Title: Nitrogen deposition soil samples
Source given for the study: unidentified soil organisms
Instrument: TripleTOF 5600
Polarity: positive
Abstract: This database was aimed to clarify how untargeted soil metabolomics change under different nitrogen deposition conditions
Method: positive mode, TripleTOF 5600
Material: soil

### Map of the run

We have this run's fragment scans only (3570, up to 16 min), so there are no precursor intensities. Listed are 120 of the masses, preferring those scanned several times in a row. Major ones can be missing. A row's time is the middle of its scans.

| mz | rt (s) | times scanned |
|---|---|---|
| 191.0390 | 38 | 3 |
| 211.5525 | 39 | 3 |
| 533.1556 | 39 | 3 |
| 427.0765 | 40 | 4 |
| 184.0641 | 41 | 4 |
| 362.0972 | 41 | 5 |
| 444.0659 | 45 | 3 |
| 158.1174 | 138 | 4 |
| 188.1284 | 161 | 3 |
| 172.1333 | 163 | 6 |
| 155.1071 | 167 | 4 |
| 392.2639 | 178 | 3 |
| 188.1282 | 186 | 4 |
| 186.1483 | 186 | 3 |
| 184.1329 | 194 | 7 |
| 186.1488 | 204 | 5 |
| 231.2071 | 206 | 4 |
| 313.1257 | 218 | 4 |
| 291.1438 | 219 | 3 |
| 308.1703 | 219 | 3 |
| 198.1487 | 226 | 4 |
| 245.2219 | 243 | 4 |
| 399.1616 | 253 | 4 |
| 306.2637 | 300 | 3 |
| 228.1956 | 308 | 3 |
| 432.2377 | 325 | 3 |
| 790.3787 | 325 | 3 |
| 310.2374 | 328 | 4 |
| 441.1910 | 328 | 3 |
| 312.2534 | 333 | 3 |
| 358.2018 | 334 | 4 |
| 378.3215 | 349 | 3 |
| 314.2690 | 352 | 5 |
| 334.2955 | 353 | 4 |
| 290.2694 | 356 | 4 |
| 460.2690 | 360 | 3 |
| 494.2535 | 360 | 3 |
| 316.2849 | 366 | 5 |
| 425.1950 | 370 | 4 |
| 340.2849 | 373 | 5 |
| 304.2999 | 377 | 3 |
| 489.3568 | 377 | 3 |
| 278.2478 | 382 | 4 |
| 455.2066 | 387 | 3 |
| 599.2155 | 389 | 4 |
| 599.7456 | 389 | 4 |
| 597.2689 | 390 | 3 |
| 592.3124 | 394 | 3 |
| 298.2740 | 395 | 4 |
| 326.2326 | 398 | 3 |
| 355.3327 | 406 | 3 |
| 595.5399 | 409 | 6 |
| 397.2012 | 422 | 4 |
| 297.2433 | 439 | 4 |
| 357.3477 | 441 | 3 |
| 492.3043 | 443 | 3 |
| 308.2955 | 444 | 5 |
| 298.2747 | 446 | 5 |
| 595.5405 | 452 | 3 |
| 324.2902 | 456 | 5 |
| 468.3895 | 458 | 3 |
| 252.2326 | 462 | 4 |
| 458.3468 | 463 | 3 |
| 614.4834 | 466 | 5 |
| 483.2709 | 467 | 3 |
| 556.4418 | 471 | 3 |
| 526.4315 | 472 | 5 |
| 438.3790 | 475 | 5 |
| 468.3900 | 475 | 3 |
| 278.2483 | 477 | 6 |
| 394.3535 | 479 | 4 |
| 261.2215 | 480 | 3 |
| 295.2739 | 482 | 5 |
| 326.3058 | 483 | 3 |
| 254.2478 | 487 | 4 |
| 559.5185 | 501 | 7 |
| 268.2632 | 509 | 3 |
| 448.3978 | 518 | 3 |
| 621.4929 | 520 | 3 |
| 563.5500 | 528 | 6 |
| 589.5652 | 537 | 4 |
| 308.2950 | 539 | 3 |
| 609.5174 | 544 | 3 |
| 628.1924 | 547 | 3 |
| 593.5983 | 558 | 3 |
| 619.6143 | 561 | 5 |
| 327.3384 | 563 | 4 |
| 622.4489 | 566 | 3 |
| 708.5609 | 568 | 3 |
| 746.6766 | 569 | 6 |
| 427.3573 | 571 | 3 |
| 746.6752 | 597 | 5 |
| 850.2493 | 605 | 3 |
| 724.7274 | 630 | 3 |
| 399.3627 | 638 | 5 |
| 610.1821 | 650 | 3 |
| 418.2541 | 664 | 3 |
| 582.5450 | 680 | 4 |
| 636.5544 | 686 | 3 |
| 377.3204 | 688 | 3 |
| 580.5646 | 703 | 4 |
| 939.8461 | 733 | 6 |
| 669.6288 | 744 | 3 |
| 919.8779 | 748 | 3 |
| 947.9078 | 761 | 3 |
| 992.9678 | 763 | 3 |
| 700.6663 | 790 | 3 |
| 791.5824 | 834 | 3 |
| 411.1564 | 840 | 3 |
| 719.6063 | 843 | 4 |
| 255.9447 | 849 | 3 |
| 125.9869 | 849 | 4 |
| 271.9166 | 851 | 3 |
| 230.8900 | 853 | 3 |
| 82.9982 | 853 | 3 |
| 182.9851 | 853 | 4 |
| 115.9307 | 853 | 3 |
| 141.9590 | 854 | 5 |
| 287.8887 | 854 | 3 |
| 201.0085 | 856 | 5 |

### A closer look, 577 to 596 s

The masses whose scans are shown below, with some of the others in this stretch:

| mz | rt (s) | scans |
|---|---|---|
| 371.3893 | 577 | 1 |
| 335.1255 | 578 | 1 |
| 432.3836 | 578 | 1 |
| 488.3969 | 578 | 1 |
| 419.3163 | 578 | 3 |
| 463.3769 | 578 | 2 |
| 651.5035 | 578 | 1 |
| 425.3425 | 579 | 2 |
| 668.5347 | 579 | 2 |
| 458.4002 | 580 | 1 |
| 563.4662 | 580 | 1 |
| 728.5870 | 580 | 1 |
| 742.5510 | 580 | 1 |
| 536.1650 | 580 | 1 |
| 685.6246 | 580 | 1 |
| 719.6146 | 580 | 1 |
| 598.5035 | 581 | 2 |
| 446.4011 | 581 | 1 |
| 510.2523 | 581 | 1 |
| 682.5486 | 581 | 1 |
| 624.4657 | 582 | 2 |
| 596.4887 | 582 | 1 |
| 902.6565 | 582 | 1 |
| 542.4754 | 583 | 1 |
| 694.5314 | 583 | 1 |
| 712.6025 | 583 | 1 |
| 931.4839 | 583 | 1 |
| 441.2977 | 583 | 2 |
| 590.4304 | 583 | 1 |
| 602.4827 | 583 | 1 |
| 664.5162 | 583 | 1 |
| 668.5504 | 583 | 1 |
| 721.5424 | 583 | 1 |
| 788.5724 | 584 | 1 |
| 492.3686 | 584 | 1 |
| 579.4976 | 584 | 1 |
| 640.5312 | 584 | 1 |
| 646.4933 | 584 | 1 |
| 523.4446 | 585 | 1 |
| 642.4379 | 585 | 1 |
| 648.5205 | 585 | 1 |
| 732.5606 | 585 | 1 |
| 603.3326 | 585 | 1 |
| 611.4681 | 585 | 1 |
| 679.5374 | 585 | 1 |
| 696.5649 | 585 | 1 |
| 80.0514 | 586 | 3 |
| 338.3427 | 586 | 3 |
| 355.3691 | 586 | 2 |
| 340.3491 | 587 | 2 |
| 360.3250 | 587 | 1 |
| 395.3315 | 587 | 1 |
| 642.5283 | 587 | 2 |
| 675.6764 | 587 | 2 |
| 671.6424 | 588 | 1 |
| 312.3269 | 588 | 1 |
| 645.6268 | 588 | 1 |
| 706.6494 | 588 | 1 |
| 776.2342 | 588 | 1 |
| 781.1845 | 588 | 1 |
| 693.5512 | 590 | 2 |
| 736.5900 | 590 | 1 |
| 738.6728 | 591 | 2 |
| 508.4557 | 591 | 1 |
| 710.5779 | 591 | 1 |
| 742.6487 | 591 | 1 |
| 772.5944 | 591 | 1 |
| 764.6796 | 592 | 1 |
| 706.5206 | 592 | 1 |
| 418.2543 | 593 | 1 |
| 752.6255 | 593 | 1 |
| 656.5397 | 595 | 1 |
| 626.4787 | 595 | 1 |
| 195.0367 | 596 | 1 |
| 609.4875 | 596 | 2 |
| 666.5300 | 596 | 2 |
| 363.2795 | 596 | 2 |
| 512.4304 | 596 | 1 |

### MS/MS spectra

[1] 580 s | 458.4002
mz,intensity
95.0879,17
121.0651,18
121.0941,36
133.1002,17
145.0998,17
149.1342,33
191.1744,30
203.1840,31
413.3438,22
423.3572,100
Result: Ion C30H52NO2+, likely [M+NH4]+ of C30H48O2; structure open.

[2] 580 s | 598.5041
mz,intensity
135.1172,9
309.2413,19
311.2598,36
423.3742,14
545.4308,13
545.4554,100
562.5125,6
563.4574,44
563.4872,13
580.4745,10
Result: Ion C35H68NO6+, likely [M+NH4]+ of C35H64O6; structure open. Estimated probability 0.78.
Assigned peaks:
  545.4554 = C35H61O4+ (2 H2O + NH3 lost)
  311.2598 = C19H35O3+
  309.2413 = C19H33O3+
  135.1172 = C10H15+

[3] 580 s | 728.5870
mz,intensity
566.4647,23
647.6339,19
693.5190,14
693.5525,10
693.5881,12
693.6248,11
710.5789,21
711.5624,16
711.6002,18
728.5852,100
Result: Neutral losses: NH3 to 711.5624, H2O to 710.5789, H2O + NH3 to 693.5525. No confident formula. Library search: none.

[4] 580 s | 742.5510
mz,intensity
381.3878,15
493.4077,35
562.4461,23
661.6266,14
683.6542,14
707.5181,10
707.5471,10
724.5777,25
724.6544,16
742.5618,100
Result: Neutral losses: H2O + NH3 to 707.5181. No confident formula. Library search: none.

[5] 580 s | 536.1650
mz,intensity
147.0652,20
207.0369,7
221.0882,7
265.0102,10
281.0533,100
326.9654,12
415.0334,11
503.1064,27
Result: Reads as siloxane background ion. Estimated probability 0.95.

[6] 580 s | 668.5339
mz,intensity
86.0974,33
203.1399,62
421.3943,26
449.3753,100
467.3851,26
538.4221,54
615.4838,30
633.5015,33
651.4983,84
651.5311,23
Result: Ion C36H70N5O6+, likely [M+NH4]+ of C36H66N4O6; structure open. A better scan would help confirm this. Estimated probability 0.85.
Assigned peaks:
  615.4838 = C36H63N4O4+ (2 H2O + NH3 lost)
  467.3851 = C27H51N2O4+
  449.3753 = C27H49N2O3+
  203.1399 = C9H19N2O3+
  86.0974 = C5H12N+

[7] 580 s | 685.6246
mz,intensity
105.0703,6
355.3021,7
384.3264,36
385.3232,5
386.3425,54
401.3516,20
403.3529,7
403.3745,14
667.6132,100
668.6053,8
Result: Ion C44H81N2O3+, likely [M+H]+ of C44H80N2O3; structure open. Estimated probability 0.87. Class: Fatty Acyls.
Candidates for C44H80N2O3 [M+H]+, with the chance of each:
  0.16 CCCCCCCCCCCCCCCCCC(=O)NCc1cccc(CNC(=O)CCCCCCCCCCC(O)CCCCCC)c1
  0.03 CCCCCCCCCCCCCCCCCC(=O)NCc1cccc(CNC(=O)CCCCCCCCCCCCCCCCCO)c1 (in silico)
  0.81 not listed
Assigned peaks:
  667.6132 = C44H79N2O2+ (H2O lost)
  401.3516 = C26H45N2O+
  386.3425 = C26H44NO+
  385.3232 = C25H41N2O+
  384.3264 = C26H42NO+
  355.3021 = C25H39O+
  105.0703 = C8H9+

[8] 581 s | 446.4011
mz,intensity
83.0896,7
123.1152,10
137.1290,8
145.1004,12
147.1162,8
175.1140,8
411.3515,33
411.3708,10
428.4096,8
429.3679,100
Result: Tentative composition C29H52NO2+. A better scan would help confirm this.

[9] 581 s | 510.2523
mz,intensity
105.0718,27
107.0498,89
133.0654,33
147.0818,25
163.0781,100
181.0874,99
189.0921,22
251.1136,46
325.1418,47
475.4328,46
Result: Tentative composition C29H36NO7+. This ion alone may not settle the call. Estimated probability 0.52.
Assigned peaks:
  325.1418 = C20H21O4+
  251.1136 = C10H19O7+
  189.0921 = C12H13O2+
  181.0874 = C10H13O3+
  147.0818 = C10H11O+
  133.0654 = C9H9O+
  107.0498 = C7H7O+

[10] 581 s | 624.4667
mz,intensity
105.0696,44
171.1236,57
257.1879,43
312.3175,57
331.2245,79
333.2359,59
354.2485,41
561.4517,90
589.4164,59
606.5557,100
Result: Ion formula C39H62NO5+; adduct and structure open. A better scan would help confirm this.

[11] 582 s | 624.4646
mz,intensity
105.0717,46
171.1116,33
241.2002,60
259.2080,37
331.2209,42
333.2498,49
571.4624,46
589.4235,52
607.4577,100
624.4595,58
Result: Ion formula C39H62NO5+; adduct and structure open. A better scan would help confirm this. Estimated probability 0.96.
Assigned peaks:
  624.4595 = C39H62NO5+ (precursor)
  589.4235 = C39H57O4+ (H2O + NH3 lost)
  259.2080 = C18H27O+

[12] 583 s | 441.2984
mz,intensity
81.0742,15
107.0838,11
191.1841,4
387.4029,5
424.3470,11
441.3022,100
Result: Tentative composition C26H42NaO4+. A better scan would help confirm this.

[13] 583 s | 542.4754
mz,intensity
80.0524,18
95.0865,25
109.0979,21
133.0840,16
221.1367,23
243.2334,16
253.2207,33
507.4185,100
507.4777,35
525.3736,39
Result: Ion formula C32H64NO5+; adduct and structure open. A better scan would help confirm this. Some main peaks are unassigned, so the spectrum may be mixed.

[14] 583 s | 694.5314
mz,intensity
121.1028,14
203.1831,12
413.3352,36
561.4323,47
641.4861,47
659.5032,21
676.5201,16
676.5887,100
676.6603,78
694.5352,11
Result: Neutral losses: H2O to 676.5201. No confident formula. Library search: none.

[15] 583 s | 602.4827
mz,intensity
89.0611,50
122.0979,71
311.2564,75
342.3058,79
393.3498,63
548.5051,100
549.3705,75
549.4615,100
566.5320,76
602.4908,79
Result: Small ions: 122.0979 C8H12N+, 89.0611 C4H9O2+. Often a marker: 89.0611 (polyethylene glycol unit); isomers are possible. No confident formula. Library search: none.

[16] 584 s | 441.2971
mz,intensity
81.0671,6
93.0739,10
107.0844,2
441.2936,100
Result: Ion formula C26H42NaO4+; adduct and structure open. This ion alone may not settle the call.

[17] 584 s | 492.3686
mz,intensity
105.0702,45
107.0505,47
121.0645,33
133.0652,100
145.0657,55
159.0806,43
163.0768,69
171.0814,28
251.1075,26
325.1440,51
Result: Tentative composition C29H50NO5+. Estimated probability 0.58.
Assigned peaks:
  251.1075 = C17H15O2+
  171.0814 = C12H11O+
  163.0768 = C10H11O2+
  159.0806 = C11H11O+
  145.0657 = C10H9O+
  133.0652 = C9H9O+
  121.0645 = C8H9O+
  107.0505 = C7H7O+
  105.0702 = C8H9+

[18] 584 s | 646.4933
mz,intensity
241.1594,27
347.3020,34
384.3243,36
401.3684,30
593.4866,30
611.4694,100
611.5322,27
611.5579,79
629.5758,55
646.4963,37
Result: No confident formula. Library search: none.

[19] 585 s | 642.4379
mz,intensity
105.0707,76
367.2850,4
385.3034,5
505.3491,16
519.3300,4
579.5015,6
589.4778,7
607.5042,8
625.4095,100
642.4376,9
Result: Tentative composition C38H60NO7+. Estimated probability 0.51.
Candidates for C38H56O7 [M+NH4]+, with the chance of each:
  0.10 CCCCCCCCCCCCCCCC(=O)OCC(O)C1OC(c2ccc(C)cc2)OC2COC(c3ccc(C)cc3)OC21 (in silico)
  0.90 not listed
Assigned peaks:
  642.4376 = C38H60NO7+ (precursor)
  625.4095 = C38H57O7+ (NH3 lost)
  519.3300 = C30H47O7+
  505.3491 = C30H49O6+
  367.2850 = C22H39O4+
  105.0707 = C8H9+

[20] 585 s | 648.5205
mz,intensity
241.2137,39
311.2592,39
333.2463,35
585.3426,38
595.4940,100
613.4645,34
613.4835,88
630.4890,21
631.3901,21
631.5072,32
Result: Tentative composition C39H70NO6+. Estimated probability 0.57.
Assigned peaks:
  613.4835 = C39H65O5+ (H2O + NH3 lost)
  595.4940 = C36H67O6+ (C3H3N lost)
  311.2592 = C19H35O3+

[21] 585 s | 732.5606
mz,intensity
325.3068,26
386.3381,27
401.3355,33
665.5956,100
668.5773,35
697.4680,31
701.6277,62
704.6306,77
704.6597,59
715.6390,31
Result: No confident formula. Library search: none.

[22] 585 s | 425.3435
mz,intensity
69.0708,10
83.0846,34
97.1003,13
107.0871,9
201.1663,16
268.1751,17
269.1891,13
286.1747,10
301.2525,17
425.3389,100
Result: Tentative composition C29H45O2+. A better scan would help confirm this. Estimated probability 0.82.
Assigned peaks:
  425.3389 = C29H45O2+ (precursor)
  301.2525 = C21H33O+
  269.1891 = C19H25O+
  107.0871 = C8H11+
  97.1003 = C7H13+
  83.0846 = C6H11+
  69.0708 = C5H9+

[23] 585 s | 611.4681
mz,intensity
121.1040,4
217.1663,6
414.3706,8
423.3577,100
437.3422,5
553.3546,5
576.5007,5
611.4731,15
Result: Tentative composition C39H63O5+. A better scan would help confirm this. Some main peaks are unassigned, so the spectrum may be mixed.

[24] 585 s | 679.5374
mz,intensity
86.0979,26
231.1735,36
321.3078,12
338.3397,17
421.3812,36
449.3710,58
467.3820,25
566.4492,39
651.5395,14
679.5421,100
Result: Ion C38H71N4O6+, likely [M+H]+ of C38H70N4O6; structure open. Estimated probability 0.75.
Assigned peaks:
  679.5421 = C38H71N4O6+ (precursor)
  651.5395 = C37H71N4O5+ (CO lost)
  566.4492 = C32H60N3O5+
  421.3812 = C26H49N2O2+
  338.3397 = C22H44NO+
  231.1735 = C16H23O+
  86.0979 = C5H12N+

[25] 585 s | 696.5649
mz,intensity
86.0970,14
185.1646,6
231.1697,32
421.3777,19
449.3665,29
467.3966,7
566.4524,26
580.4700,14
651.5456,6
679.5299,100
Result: Comes out with scan 24, and the two masses fit one molecule, C38H70N4O6, as [M+H]+ there and [M+NH4]+ here. So this ion is probably C38H74N5O6+.
Assigned peaks:
  651.5456 = C37H71N4O5+ (CH3NO lost)
  580.4700 = C33H62N3O5+
  467.3966 = C26H51N4O3+
  231.1697 = C11H23N2O3+
  185.1646 = C10H21N2O+
  86.0970 = C5H12N+

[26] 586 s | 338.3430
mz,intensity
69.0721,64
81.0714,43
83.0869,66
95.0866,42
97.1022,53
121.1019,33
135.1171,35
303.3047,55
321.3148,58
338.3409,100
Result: Tentatively the lipid FA 22:1 amide (C22H43NO, [M+H]+). Estimated probability 0.58.
Assigned peaks:
  338.3409 = C22H44NO+ (precursor)
  321.3148 = C22H41O+ (NH3 lost)
  303.3047 = C22H39+ (H2O + NH3 lost)
  135.1171 = C10H15+
  121.1019 = C9H13+
  97.1022 = C7H13+
  95.0866 = C7H11+
  83.0869 = C6H11+

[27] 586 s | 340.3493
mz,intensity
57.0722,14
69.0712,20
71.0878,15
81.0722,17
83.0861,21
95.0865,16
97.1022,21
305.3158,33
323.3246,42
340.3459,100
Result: Tentative composition C22H44NO+. The selected precursor is its M+2 isotope peak.

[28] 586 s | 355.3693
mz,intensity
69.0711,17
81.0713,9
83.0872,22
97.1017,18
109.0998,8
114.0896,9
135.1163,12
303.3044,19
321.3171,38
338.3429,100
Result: Elutes with scan 26, and together they fit one molecule, C22H43NO, as [M+H]+ there and [M+NH4]+ here. That would make the ion C22H47N2O+.
Assigned peaks:
  338.3429 = C22H44NO+ (NH3 lost)
  135.1163 = C10H15+
  109.0998 = C8H13+
  97.1017 = C7H13+
  81.0713 = C6H9+
  69.0711 = C5H9+

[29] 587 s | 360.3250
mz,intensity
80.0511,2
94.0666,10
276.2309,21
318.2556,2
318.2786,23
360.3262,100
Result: Comes out with scan 26, and the two masses fit one molecule, C22H43NO, as [M+H]+ there and [M+Na]+ here. From this scan alone: Ion C24H42NO+, likely [M+H]+ of C24H41NO; structure open. Estimated probability 0.99. Class: Benzene and substituted derivatives.
Candidates for C24H41NO [M+H]+, with the chance of each:
  0.17 CCCCCCCCCCCC(=O)Nc1c(C(C)C)cccc1C(C)C (in silico)
  0.83 not listed
Assigned peaks:
  360.3262 = C24H42NO+ (precursor)
  318.2786 = C21H36NO+ (C3H6 lost)
  276.2309 = C18H30NO+ (C6H12 lost)
  94.0666 = C6H8N+

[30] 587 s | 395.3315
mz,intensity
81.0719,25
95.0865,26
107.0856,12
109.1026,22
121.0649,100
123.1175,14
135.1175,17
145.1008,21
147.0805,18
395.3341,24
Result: Ion C28H43O+, likely [M+H]+ of C28H42O; structure open. Estimated probability 0.74. Class: Steroids and steroid derivatives.
Candidates for C28H42O [M+H]+, with the chance of each:
  0.18 24-methylenecholesta-1,4-dien-3-one, C=C(CCC(C)C1CCC2C3CCC4=CC(=O)C=CC4(C)C3CCC12C)C(C)C
  0.82 not listed
Assigned peaks:
  395.3341 = C28H43O+ (precursor)
  147.0805 = C10H11O+
  145.1008 = C11H13+
  135.1175 = C10H15+
  123.1175 = C9H15+
  121.0649 = C8H9O+
  109.1026 = C8H13+
  107.0856 = C8H11+
  95.0865 = C7H11+

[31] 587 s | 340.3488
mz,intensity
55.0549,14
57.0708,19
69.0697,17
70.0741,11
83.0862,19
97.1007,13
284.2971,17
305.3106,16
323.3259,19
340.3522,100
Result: Ion formula C22H44NO+; adduct and structure open. The selected precursor is its M+2 isotope peak.

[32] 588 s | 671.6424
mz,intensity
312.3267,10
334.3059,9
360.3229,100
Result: Tentative composition C42H84N2NaO2+. Estimated probability 0.65.
Candidates for C42H84N2O2 [M+Na]+, with the chance of each:
  0.46 N-[1-(icosanoylamino)ethyl]icosanamide, CCCCCCCCCCCCCCCCCCCC(=O)NC(C)NC(=O)CCCCCCCCCCCCCCCCCCC
  0.54 not listed
Assigned peaks:
  360.3229 = C22H43NNaO+
  334.3059 = C20H41NNaO+
  312.3267 = C20H42NO+

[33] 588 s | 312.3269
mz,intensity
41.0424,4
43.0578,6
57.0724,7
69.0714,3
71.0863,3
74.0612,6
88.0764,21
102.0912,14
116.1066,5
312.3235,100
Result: Ion formula C20H42NO+; adduct and structure open. Estimated probability 1.00. Class: Fatty Acyls.
Assigned peaks:
  312.3235 = C20H42NO+ (precursor)
  116.1066 = C6H14NO+
  102.0912 = C5H12NO+
  88.0764 = C4H10NO+
  74.0612 = C3H8NO+
  71.0863 = C5H11+

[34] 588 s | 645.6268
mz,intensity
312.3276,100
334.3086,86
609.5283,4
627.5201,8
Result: Tentatively Icosanamide, CCCCCCCCCCCCCCCCCCCC(N)=O or a related isomer (C20H41NO, [2M+Na]+). Estimated probability 0.52. Class: Fatty Acyls. This ion alone may not settle the call.
Assigned peaks:
  312.3276 = C20H42NO+

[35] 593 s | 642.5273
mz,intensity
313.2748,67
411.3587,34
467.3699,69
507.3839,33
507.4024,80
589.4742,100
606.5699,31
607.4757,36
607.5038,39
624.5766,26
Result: No confident formula. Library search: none.

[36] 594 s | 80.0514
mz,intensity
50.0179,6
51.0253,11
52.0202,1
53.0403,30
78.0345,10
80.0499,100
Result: Ion formula C5H6N+; adduct and structure open.

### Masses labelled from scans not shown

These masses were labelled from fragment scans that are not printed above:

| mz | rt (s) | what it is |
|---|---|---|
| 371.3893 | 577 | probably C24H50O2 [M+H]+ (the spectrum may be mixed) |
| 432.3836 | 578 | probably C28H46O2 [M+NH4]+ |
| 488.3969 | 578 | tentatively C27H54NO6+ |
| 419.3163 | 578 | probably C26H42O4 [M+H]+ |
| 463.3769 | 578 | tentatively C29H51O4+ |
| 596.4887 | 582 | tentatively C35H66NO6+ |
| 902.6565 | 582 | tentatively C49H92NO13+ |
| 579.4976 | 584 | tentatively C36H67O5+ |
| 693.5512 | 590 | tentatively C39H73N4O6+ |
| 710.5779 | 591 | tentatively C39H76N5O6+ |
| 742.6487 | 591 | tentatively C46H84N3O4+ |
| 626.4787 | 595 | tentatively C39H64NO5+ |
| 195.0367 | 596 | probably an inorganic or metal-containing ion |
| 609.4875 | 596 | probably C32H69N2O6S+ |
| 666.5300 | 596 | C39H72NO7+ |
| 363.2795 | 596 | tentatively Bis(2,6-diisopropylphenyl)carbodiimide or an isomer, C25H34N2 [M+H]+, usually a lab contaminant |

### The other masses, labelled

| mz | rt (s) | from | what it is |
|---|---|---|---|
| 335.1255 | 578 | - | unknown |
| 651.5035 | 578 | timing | probably [M+H]+ of the molecule that gives 668.5347 (C36H66N4O6) |
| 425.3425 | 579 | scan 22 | tentatively C29H45O2+ |
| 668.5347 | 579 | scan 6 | probably C36H66N4O6 [M+NH4]+ |
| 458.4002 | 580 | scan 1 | probably C30H48O2 [M+NH4]+ |
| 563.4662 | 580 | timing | probably [M+H-H2O]+ of the molecule that gives 598.5035 (C35H64O6) |
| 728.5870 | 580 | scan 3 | unknown |
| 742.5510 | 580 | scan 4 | unknown |
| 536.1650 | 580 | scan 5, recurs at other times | probably a siloxane background ion (perhaps background, or a peak's tail) |
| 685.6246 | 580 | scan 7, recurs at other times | probably C44H80N2O3 [M+H]+ (perhaps background, or a peak's tail) |
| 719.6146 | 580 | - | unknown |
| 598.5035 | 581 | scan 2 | probably C35H64O6 [M+NH4]+ |
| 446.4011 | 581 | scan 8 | tentatively C29H52NO2+ |
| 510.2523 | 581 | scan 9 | tentatively C29H36NO7+ |
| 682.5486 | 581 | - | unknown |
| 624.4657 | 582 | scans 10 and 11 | probably C39H62NO5+ |
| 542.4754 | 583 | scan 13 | probably C32H64NO5+ (the spectrum may be mixed) |
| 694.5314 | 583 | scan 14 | unknown |
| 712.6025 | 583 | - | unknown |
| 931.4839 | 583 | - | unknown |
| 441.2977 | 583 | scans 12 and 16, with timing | probably [M+Na]+ of the molecule that gives 419.3163 (C26H42O4) |
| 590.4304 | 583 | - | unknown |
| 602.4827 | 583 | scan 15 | unknown |
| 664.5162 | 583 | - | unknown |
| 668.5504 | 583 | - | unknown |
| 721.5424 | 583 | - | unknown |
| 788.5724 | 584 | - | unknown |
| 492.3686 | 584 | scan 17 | tentatively C29H50NO5+ |
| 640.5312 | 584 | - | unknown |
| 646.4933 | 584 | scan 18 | unknown |
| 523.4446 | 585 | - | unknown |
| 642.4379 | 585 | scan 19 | tentatively C38H60NO7+ |
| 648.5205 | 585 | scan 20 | tentatively C39H70NO6+ |
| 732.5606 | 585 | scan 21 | unknown |
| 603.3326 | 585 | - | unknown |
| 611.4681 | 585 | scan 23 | tentatively C39H63O5+ (the spectrum may be mixed) |
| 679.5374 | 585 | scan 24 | probably C38H70N4O6 [M+H]+ |
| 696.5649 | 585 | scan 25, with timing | probably [M+NH4]+ of the molecule that gives 679.5374 (C38H70N4O6) |
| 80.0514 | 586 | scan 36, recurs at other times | probably C5H6N+ (perhaps background, or a peak's tail) |
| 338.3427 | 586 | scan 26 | tentatively FA 22:1 amide, C22H43NO [M+H]+, usually a lab contaminant |
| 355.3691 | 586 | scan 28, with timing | probably [M+NH4]+ of the molecule that gives 338.3427 (tentatively FA 22:1 amide), usually a lab contaminant |
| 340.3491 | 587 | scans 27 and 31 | perhaps an isotope peak of C22H44NO+ |
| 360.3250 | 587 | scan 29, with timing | probably C24H41NO [M+H]+, though it may just be [M+Na]+ of the molecule that gives 338.3427 (tentatively FA 22:1 amide), usually a lab contaminant |
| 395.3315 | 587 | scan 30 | probably C28H42O [M+H]+ |
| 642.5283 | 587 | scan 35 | unknown |
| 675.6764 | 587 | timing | probably [2M+H]+ of the molecule that gives 338.3427 (tentatively FA 22:1 amide), usually a lab contaminant |
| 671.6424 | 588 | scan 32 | tentatively C42H84N2NaO2+ |
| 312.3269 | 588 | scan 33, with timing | probably [M+H]+ of the molecule that gives 645.6268 (tentatively Icosanamide or an isomer) |
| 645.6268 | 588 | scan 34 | tentatively Icosanamide or an isomer, C20H41NO [2M+Na]+ |
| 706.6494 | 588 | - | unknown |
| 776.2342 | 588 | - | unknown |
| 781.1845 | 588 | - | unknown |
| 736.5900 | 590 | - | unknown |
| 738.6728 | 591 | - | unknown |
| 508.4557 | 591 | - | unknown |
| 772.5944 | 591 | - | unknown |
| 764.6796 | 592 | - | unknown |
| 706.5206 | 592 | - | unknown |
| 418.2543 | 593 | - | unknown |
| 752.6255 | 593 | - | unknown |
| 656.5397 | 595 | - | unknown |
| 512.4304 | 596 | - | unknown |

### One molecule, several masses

- At 578 s, 2 masses probably come from one molecule, C26H42O4: 419.3163 [M+H]+ and 441.2977 [M+Na]+.
- At 579 s, 2 masses probably come from one molecule, C36H66N4O6: 668.5347 [M+NH4]+ and 651.5035 [M+H]+.
- At 581 s, 2 masses probably come from one molecule, C35H64O6: 598.5035 [M+NH4]+ and 563.4662 [M+H-H2O]+.
- At 585 s, 2 masses probably come from one molecule, C38H70N4O6: 679.5374 [M+H]+ and 696.5649 [M+NH4]+.
- At 586 s, 3 masses probably come from one molecule, tentatively FA 22:1 amide (C22H43NO), usually a lab contaminant: 338.3427 [M+H]+, 355.3691 [M+NH4]+ and 675.6764 [2M+H]+.
- At 588 s, 2 masses probably come from one molecule, tentatively Icosanamide or an isomer (C20H41NO): 645.6268 [2M+Na]+ and 312.3269 [M+H]+.